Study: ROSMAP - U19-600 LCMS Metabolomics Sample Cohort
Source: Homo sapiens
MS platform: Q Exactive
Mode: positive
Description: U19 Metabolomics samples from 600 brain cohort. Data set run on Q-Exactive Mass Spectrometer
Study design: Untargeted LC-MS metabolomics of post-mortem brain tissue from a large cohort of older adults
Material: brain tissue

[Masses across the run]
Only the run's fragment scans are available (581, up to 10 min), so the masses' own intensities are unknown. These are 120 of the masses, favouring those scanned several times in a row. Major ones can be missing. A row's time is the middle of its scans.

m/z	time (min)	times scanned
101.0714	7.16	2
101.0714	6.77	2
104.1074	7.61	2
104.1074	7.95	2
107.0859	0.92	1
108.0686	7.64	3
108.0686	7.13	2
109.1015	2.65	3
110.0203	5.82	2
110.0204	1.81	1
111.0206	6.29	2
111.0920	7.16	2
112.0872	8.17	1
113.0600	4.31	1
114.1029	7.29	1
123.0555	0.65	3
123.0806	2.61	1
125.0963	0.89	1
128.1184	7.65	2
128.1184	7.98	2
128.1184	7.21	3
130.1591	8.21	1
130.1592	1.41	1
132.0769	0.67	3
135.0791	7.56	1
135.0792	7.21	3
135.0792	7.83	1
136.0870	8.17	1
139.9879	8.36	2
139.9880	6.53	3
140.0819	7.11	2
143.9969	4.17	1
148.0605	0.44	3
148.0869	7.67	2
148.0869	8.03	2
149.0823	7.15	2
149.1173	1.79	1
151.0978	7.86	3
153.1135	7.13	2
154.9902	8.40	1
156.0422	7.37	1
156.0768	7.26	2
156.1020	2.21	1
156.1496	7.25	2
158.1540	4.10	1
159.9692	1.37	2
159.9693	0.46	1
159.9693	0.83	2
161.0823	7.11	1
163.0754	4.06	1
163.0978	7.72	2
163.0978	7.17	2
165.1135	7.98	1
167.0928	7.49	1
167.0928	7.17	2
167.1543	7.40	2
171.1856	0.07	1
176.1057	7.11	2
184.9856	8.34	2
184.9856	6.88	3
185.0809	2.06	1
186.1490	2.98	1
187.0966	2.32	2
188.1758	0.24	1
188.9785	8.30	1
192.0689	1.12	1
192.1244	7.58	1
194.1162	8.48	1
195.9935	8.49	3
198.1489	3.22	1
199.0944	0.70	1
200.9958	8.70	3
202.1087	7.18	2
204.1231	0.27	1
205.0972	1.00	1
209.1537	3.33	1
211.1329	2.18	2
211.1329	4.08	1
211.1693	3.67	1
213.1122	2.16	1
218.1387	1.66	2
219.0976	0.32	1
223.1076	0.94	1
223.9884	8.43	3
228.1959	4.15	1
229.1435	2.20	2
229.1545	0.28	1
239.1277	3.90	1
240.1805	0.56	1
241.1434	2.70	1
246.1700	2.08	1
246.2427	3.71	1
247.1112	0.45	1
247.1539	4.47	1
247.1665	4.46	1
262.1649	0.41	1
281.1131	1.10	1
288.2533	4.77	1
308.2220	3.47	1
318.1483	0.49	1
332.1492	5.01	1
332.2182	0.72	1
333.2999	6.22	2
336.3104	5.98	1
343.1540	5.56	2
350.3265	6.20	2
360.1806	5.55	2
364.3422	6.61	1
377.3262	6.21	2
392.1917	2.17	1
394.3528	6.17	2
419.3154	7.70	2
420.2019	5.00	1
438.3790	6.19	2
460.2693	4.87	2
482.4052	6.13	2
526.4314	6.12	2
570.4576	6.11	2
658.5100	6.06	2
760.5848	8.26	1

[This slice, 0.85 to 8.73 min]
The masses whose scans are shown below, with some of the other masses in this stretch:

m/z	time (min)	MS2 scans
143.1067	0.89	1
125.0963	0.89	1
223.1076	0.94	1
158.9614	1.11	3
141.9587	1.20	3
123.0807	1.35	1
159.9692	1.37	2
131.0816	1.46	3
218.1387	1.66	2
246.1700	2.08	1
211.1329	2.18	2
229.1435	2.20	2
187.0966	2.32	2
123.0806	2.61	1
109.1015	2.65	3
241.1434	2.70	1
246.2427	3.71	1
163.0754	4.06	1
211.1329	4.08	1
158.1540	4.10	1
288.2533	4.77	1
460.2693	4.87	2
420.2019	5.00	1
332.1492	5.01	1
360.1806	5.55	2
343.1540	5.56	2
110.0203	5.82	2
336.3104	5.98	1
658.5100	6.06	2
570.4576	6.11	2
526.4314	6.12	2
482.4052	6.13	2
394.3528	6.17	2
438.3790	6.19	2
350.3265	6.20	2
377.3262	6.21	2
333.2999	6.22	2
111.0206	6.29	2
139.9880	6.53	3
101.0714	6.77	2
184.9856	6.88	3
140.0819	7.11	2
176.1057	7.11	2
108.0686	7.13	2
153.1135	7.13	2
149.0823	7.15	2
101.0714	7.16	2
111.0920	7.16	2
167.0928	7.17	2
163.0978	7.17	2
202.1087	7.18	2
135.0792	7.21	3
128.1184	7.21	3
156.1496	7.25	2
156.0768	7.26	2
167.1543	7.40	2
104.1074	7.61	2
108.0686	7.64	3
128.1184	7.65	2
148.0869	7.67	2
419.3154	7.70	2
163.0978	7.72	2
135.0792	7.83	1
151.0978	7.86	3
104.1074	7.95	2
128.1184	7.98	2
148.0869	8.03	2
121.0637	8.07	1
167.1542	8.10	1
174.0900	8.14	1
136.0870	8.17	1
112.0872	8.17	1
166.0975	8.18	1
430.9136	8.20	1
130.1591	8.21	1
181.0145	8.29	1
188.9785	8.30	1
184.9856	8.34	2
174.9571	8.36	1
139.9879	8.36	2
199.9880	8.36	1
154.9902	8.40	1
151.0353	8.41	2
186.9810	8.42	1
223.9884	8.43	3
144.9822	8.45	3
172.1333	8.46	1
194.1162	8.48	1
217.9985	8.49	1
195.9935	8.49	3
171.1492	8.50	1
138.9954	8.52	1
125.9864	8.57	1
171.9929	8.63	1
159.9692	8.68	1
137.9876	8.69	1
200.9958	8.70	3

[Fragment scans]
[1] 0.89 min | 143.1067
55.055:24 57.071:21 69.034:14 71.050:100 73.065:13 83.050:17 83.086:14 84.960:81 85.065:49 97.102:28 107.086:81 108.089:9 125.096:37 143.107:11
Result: Ion C8H15O2+, likely [M+H]+ of C8H14O2; structure open. Confidence 0.88.
Fragment ions: 143.107 C8H15O2+ (precursor); 125.096 C8H13O+ loss of H2O; 107.086 C8H11+ loss of 2 H2O; 97.102 C7H13+ loss of CH2O2; 85.065 C5H9O+ loss of C3H6O; 83.086 C6H11+ loss of C2H4O2; 83.050 C5H7O+ loss of C3H8O; 73.065 C4H9O+ loss of C4H6O; 71.050 C4H7O+ loss of C4H8O; 69.034 C4H5O+ loss of C4H10O; 57.071 C4H9+ loss of C4H6O2; 55.055 C4H7+ loss of C4H8O2

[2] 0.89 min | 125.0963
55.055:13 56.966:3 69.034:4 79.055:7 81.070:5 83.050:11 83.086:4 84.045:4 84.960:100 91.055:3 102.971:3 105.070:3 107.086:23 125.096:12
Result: Elutes with scan 1, and the two masses fit one molecule, C8H14O2, as [M+H]+ there and [M+H-H2O]+ here. The ion is then C8H13O+.

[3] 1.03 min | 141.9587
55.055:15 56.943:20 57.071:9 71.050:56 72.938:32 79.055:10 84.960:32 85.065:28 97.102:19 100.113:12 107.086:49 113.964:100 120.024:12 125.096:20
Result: Reads as iron adduct ion (FeC3H4NO2+). Confidence 0.97.

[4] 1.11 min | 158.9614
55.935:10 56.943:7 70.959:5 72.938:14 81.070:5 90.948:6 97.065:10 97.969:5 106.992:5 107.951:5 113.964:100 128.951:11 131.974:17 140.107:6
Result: Likely salt cluster ion. Confidence 0.80.

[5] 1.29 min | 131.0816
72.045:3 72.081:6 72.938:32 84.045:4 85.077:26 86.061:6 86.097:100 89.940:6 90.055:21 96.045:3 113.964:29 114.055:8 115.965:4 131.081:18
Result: Ion C5H11N2O2+, likely [M+H]+ of C5H10N2O2; structure open. Much of the strong signal is not assigned to this ion.

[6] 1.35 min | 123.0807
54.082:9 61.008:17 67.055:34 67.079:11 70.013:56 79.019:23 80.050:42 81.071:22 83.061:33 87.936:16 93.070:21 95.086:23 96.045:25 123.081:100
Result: Composition C8H11O+; not identified further. This scan alone may not settle the call.

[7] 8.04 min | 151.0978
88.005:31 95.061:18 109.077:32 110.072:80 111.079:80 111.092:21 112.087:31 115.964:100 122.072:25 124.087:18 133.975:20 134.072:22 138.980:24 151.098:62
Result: Tentative composition C7H11N4+. Confidence 0.59.
Fragment ions: 151.098 C7H11N4+ (precursor); 134.072 C7H8N3+ loss of NH3; 124.087 C6H10N3+ loss of HCN; 122.072 C6H8N3+ loss of CH3N; 112.087 C5H10N3+ loss of C2HN; 111.092 C6H11N2+ loss of CN2; 110.072 C5H8N3+ loss of C2H3N; 109.077 C6H9N2+ loss of CH2N2; 95.061 C5H7N2+ loss of C2H4N2

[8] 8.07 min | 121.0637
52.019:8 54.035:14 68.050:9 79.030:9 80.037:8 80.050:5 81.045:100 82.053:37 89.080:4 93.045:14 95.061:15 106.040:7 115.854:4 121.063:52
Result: By mass alone: 106.040 C5H4N3+, 93.045 C5H5N2+, 81.045 C4H5N2+, 79.030 C4H3N2+.

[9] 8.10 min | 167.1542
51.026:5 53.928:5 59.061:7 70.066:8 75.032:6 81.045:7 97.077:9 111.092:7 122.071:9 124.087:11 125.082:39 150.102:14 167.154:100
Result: Precursor loses C4H8 to 111.092. By mass alone: 111.092 C6H11N2+, 97.077 C5H9N2+, 81.045 C4H5N2+.

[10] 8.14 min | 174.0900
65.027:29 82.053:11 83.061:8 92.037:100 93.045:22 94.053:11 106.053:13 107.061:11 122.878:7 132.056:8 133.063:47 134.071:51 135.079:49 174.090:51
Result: By mass alone: 134.071 C7H8N3+, 132.056 C7H6N3+, 107.061 C6H7N2+.

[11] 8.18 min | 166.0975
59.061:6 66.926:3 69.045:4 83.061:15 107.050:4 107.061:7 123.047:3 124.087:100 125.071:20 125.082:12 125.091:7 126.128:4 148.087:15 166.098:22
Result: Ion C8H12N3O+, likely [M+H]+ of C8H11N3O; structure open. Confidence 0.88.
Fragment ions: 166.098 C8H12N3O+ (precursor); 148.087 C8H10N3+ loss of H2O; 125.071 C6H9N2O+ loss of C2H3N; 124.087 C6H10N3+ loss of C2H2O; 107.061 C6H7N2+ loss of C2H5NO; 83.061 C4H7N2+ loss of C4H5NO; 59.061 C2H7N2+
Chance of each structure for C8H11N3O [M+H]+: N-(2,5-dimethylpyrimidin-4-yl)acetamide, CC(=O)Nc1nc(C)ncc1C (in silico): 9%; CC(=O)Nc1cnc(C)nc1C (in silico): 4%; CC(=O)Nc1nc(C)cnc1C (in silico): 4%; none of these: 83%

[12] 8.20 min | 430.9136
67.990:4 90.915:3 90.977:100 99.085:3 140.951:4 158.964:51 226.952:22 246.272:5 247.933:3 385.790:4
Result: Likely salt cluster ion. Confidence 0.84.

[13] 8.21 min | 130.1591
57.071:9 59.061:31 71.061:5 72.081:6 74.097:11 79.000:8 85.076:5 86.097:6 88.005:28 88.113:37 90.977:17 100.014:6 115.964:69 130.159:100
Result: Tentative composition C8H20N+.

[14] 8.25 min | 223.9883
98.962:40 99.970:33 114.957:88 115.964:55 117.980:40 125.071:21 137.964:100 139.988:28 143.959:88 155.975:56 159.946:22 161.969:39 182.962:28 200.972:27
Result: Likely inorganic or metal-containing ion. Confidence 0.80.

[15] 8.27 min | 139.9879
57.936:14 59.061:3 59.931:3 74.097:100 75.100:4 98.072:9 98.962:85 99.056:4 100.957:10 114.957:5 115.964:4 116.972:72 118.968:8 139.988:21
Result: Likely inorganic or metal-containing ion. Confidence 0.80.

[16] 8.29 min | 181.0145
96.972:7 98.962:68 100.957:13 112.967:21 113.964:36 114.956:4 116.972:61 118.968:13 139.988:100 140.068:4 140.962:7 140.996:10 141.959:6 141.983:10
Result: Likely inorganic or metal-containing ion. Confidence 0.80.

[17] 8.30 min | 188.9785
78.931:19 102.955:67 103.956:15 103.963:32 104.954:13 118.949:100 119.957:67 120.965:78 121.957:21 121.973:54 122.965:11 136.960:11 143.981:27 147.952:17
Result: Likely inorganic or metal-containing ion. Confidence 0.80.

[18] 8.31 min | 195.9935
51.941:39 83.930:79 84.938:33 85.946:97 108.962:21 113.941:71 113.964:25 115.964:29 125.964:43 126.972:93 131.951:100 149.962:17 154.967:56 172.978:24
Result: Likely inorganic or metal-containing ion. Confidence 0.80.

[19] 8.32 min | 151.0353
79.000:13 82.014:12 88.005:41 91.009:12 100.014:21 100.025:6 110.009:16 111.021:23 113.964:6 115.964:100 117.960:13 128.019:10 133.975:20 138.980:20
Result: Reads as magnesium adduct ion (MgC5H7N2O2+). This scan alone may not settle the call. Confidence 0.77.

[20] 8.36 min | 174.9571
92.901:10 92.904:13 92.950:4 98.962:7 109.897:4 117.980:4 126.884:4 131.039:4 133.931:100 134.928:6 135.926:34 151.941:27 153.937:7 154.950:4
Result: Likely inorganic or metal-containing ion. Confidence 0.80.

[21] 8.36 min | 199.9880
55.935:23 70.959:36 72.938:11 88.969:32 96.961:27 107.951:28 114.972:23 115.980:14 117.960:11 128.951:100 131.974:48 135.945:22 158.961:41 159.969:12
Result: Likely inorganic or metal-containing ion. Confidence 0.80.

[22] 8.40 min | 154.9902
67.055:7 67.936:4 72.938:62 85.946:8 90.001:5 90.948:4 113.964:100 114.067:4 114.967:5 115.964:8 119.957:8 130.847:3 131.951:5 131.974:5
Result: Likely inorganic or metal-containing ion. Confidence 0.80.

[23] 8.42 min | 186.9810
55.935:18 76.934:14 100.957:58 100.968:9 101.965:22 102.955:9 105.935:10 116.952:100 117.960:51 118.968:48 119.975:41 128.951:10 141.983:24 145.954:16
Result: Likely inorganic or metal-containing ion. Confidence 0.80.

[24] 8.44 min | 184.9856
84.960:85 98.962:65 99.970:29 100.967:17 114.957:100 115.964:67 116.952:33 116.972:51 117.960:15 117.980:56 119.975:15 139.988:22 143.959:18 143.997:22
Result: Likely inorganic or metal-containing ion. Confidence 0.80.

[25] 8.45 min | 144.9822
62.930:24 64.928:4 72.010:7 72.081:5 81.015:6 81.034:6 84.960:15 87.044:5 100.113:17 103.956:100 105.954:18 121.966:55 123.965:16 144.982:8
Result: Likely inorganic or metal-containing ion. Confidence 0.80.

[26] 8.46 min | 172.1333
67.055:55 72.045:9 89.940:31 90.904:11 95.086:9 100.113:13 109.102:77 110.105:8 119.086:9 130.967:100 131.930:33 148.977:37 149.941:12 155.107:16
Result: Ion C9H18NO2+, likely [M+NH4]+ of C9H14O2; structure open. Much of the strong signal is not assigned to this ion.

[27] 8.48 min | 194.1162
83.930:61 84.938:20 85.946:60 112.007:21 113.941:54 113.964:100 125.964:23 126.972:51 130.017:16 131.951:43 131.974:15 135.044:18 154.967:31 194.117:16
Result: Likely inorganic or metal-containing ion. This scan alone may not settle the call. Confidence 0.78.

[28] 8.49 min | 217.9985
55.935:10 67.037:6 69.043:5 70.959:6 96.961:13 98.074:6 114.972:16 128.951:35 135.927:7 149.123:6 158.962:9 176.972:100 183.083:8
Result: Likely inorganic or metal-containing ion. Confidence 0.80.

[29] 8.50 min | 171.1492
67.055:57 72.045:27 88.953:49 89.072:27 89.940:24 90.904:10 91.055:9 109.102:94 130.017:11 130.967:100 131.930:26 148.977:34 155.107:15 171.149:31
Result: Tentative composition C9H19N2O+. This scan alone may not settle the call. Much of the strong signal is not assigned to this ion.

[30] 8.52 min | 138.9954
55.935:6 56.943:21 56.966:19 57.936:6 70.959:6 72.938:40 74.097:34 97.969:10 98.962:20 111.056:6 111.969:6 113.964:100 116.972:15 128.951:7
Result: Likely inorganic or metal-containing ion. Confidence 0.80.

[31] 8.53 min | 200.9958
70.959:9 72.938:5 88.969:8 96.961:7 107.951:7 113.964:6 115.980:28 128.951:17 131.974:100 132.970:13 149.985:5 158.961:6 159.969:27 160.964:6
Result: Likely inorganic or metal-containing ion. Confidence 0.80.

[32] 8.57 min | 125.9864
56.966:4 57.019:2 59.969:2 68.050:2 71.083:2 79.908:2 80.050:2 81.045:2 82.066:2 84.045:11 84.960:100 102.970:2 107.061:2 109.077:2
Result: Reads as calcium adduct ion (CaC3H4NO2+). Confidence 0.65.

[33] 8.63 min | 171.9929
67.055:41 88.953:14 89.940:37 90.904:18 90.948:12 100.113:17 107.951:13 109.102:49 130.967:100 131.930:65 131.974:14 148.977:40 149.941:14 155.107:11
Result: Reads as iron adduct ion (FeC4H8N2O2+). Confidence 0.95.

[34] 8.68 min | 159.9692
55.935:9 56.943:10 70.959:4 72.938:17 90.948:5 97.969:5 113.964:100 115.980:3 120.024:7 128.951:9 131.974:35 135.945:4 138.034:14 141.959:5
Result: Likely inorganic or metal-containing ion. Confidence 0.80.

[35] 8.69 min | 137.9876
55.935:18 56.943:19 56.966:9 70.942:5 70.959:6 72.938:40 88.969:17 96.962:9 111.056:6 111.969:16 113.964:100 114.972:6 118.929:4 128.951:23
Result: Likely inorganic or metal-containing ion. Confidence 0.80.

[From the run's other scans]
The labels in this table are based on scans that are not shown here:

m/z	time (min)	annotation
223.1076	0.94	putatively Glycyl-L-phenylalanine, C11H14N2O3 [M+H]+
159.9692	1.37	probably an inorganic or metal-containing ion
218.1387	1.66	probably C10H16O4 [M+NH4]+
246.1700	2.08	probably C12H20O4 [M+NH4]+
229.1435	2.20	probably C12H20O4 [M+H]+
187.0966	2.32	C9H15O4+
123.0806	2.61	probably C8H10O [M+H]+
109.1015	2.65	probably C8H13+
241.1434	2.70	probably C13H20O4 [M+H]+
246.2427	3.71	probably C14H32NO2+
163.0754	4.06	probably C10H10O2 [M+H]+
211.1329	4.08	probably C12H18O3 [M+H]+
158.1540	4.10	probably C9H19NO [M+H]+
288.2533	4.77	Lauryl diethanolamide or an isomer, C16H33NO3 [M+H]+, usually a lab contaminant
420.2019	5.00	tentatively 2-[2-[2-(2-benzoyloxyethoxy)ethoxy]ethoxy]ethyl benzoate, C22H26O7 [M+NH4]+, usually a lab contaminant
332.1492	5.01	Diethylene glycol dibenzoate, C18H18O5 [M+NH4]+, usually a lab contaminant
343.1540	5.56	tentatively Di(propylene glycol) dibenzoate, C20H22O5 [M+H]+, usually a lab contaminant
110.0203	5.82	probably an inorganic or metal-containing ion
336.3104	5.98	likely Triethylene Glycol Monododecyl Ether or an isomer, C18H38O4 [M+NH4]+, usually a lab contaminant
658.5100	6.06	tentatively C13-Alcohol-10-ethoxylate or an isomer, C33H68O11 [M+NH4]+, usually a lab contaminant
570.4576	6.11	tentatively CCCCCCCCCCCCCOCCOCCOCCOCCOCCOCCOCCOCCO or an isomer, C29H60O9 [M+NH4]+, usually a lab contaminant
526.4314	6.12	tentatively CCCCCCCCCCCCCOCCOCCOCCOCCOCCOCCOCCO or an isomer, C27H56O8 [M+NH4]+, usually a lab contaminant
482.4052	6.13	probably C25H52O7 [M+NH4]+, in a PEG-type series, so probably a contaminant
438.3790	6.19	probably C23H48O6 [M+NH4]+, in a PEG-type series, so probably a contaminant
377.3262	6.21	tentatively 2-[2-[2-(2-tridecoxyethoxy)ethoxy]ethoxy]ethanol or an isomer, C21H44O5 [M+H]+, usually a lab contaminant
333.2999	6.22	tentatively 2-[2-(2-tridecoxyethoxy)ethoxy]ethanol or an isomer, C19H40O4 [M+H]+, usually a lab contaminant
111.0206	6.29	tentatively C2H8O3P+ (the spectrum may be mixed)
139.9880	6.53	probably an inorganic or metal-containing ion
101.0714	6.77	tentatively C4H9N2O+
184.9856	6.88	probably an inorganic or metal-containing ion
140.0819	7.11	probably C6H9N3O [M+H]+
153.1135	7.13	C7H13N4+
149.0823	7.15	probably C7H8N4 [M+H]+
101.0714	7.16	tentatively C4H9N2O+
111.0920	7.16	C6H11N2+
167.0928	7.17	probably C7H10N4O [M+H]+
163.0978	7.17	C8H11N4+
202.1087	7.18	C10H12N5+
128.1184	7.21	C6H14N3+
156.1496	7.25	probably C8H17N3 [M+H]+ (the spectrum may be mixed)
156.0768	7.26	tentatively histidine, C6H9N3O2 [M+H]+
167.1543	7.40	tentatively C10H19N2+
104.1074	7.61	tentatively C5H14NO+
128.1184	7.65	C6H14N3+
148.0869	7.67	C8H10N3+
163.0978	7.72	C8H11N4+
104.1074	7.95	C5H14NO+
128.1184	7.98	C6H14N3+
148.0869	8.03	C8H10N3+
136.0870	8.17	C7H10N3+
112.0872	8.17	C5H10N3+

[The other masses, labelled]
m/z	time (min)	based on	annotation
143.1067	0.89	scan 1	probably C8H14O2 [M+H]+
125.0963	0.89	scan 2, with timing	probably [M+H-H2O]+ of the molecule that gives 143.1067 (C8H14O2)
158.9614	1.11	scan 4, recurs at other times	probably a salt cluster ion (perhaps background, or a peak's tail)
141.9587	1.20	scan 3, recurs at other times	probably an iron adduct ion (perhaps background, or a peak's tail)
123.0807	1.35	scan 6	probably C8H11O+
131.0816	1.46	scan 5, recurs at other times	probably C5H10N2O2 [M+H]+ (the spectrum may be mixed) (perhaps background, or a peak's tail)
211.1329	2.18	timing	probably [M+H-H2O]+ of the molecule that gives 229.1435 (C12H20O4)
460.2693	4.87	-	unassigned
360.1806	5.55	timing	probably [M+NH4]+ of the molecule that gives 343.1540 (tentatively Di(propylene glycol) dibenzoate), usually a lab contaminant
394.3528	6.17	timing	probably [M+NH4]+ of the molecule that gives 377.3262 (C21H44O5), usually a lab contaminant
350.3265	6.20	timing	probably [M+NH4]+ of the molecule that gives 333.2999 (tentatively 2-[2-(2-tridecoxyethoxy)ethoxy]ethanol or an isomer), usually a lab contaminant
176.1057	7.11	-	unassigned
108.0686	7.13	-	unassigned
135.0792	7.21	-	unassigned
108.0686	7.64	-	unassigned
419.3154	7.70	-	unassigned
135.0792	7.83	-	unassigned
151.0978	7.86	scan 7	tentatively C7H11N4+
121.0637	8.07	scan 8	unassigned
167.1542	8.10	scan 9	unassigned
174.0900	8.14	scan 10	unassigned
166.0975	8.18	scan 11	probably C8H11N3O [M+H]+
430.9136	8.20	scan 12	probably a salt cluster ion
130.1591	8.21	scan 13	tentatively C8H20N+
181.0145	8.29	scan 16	probably an inorganic or metal-containing ion
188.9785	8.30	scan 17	probably an inorganic or metal-containing ion
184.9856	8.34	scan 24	probably an inorganic or metal-containing ion
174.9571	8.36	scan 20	probably an inorganic or metal-containing ion
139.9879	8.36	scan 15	probably an inorganic or metal-containing ion
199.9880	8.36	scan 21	probably an inorganic or metal-containing ion
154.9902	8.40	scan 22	probably an inorganic or metal-containing ion
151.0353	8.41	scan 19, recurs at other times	probably a magnesium adduct ion (perhaps background, or a peak's tail)
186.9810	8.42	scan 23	probably an inorganic or metal-containing ion
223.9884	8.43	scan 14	probably an inorganic or metal-containing ion
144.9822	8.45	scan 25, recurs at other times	probably an inorganic or metal-containing ion (perhaps background, or a peak's tail)
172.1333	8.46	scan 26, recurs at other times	probably C9H14O2 [M+NH4]+ (the spectrum may be mixed) (perhaps background, or a peak's tail)
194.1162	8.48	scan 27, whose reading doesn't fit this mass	unassigned
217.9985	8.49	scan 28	probably an inorganic or metal-containing ion
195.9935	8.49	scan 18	probably an inorganic or metal-containing ion
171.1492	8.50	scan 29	tentatively C9H19N2O+ (the spectrum may be mixed)
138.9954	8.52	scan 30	probably an inorganic or metal-containing ion
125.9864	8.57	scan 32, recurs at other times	probably a calcium adduct ion (perhaps background, or a peak's tail)
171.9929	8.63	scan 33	probably an iron adduct ion
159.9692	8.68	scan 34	probably an inorganic or metal-containing ion
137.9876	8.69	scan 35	probably an inorganic or metal-containing ion
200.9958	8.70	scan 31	probably an inorganic or metal-containing ion

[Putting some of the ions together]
- At 0.89 min, 2 masses probably come from one molecule, C8H14O2: 143.1067 [M+H]+ and 125.0963 [M+H-H2O]+.
- At 2.20 min, 2 masses probably come from one molecule, C12H20O4: 229.1435 [M+H]+ and 211.1329 [M+H-H2O]+.
- At 5.56 min, 2 masses probably come from one molecule, tentatively Di(propylene glycol) dibenzoate (C20H22O5), usually a lab contaminant: 343.1540 [M+H]+ and 360.1806 [M+NH4]+.
- At 6.21 min, 2 masses probably come from one molecule, tentatively 2-[2-[2-(2-tridecoxyethoxy)ethoxy]ethoxy]ethanol or an isomer (C21H44O5), usually a lab contaminant: 377.3262 [M+H]+ and 394.3528 [M+NH4]+.
- At 6.22 min, 2 masses probably come from one molecule, tentatively 2-[2-(2-tridecoxyethoxy)ethoxy]ethanol or an isomer (C19H40O4), usually a lab contaminant: 333.2999 [M+H]+ and 350.3265 [M+NH4]+.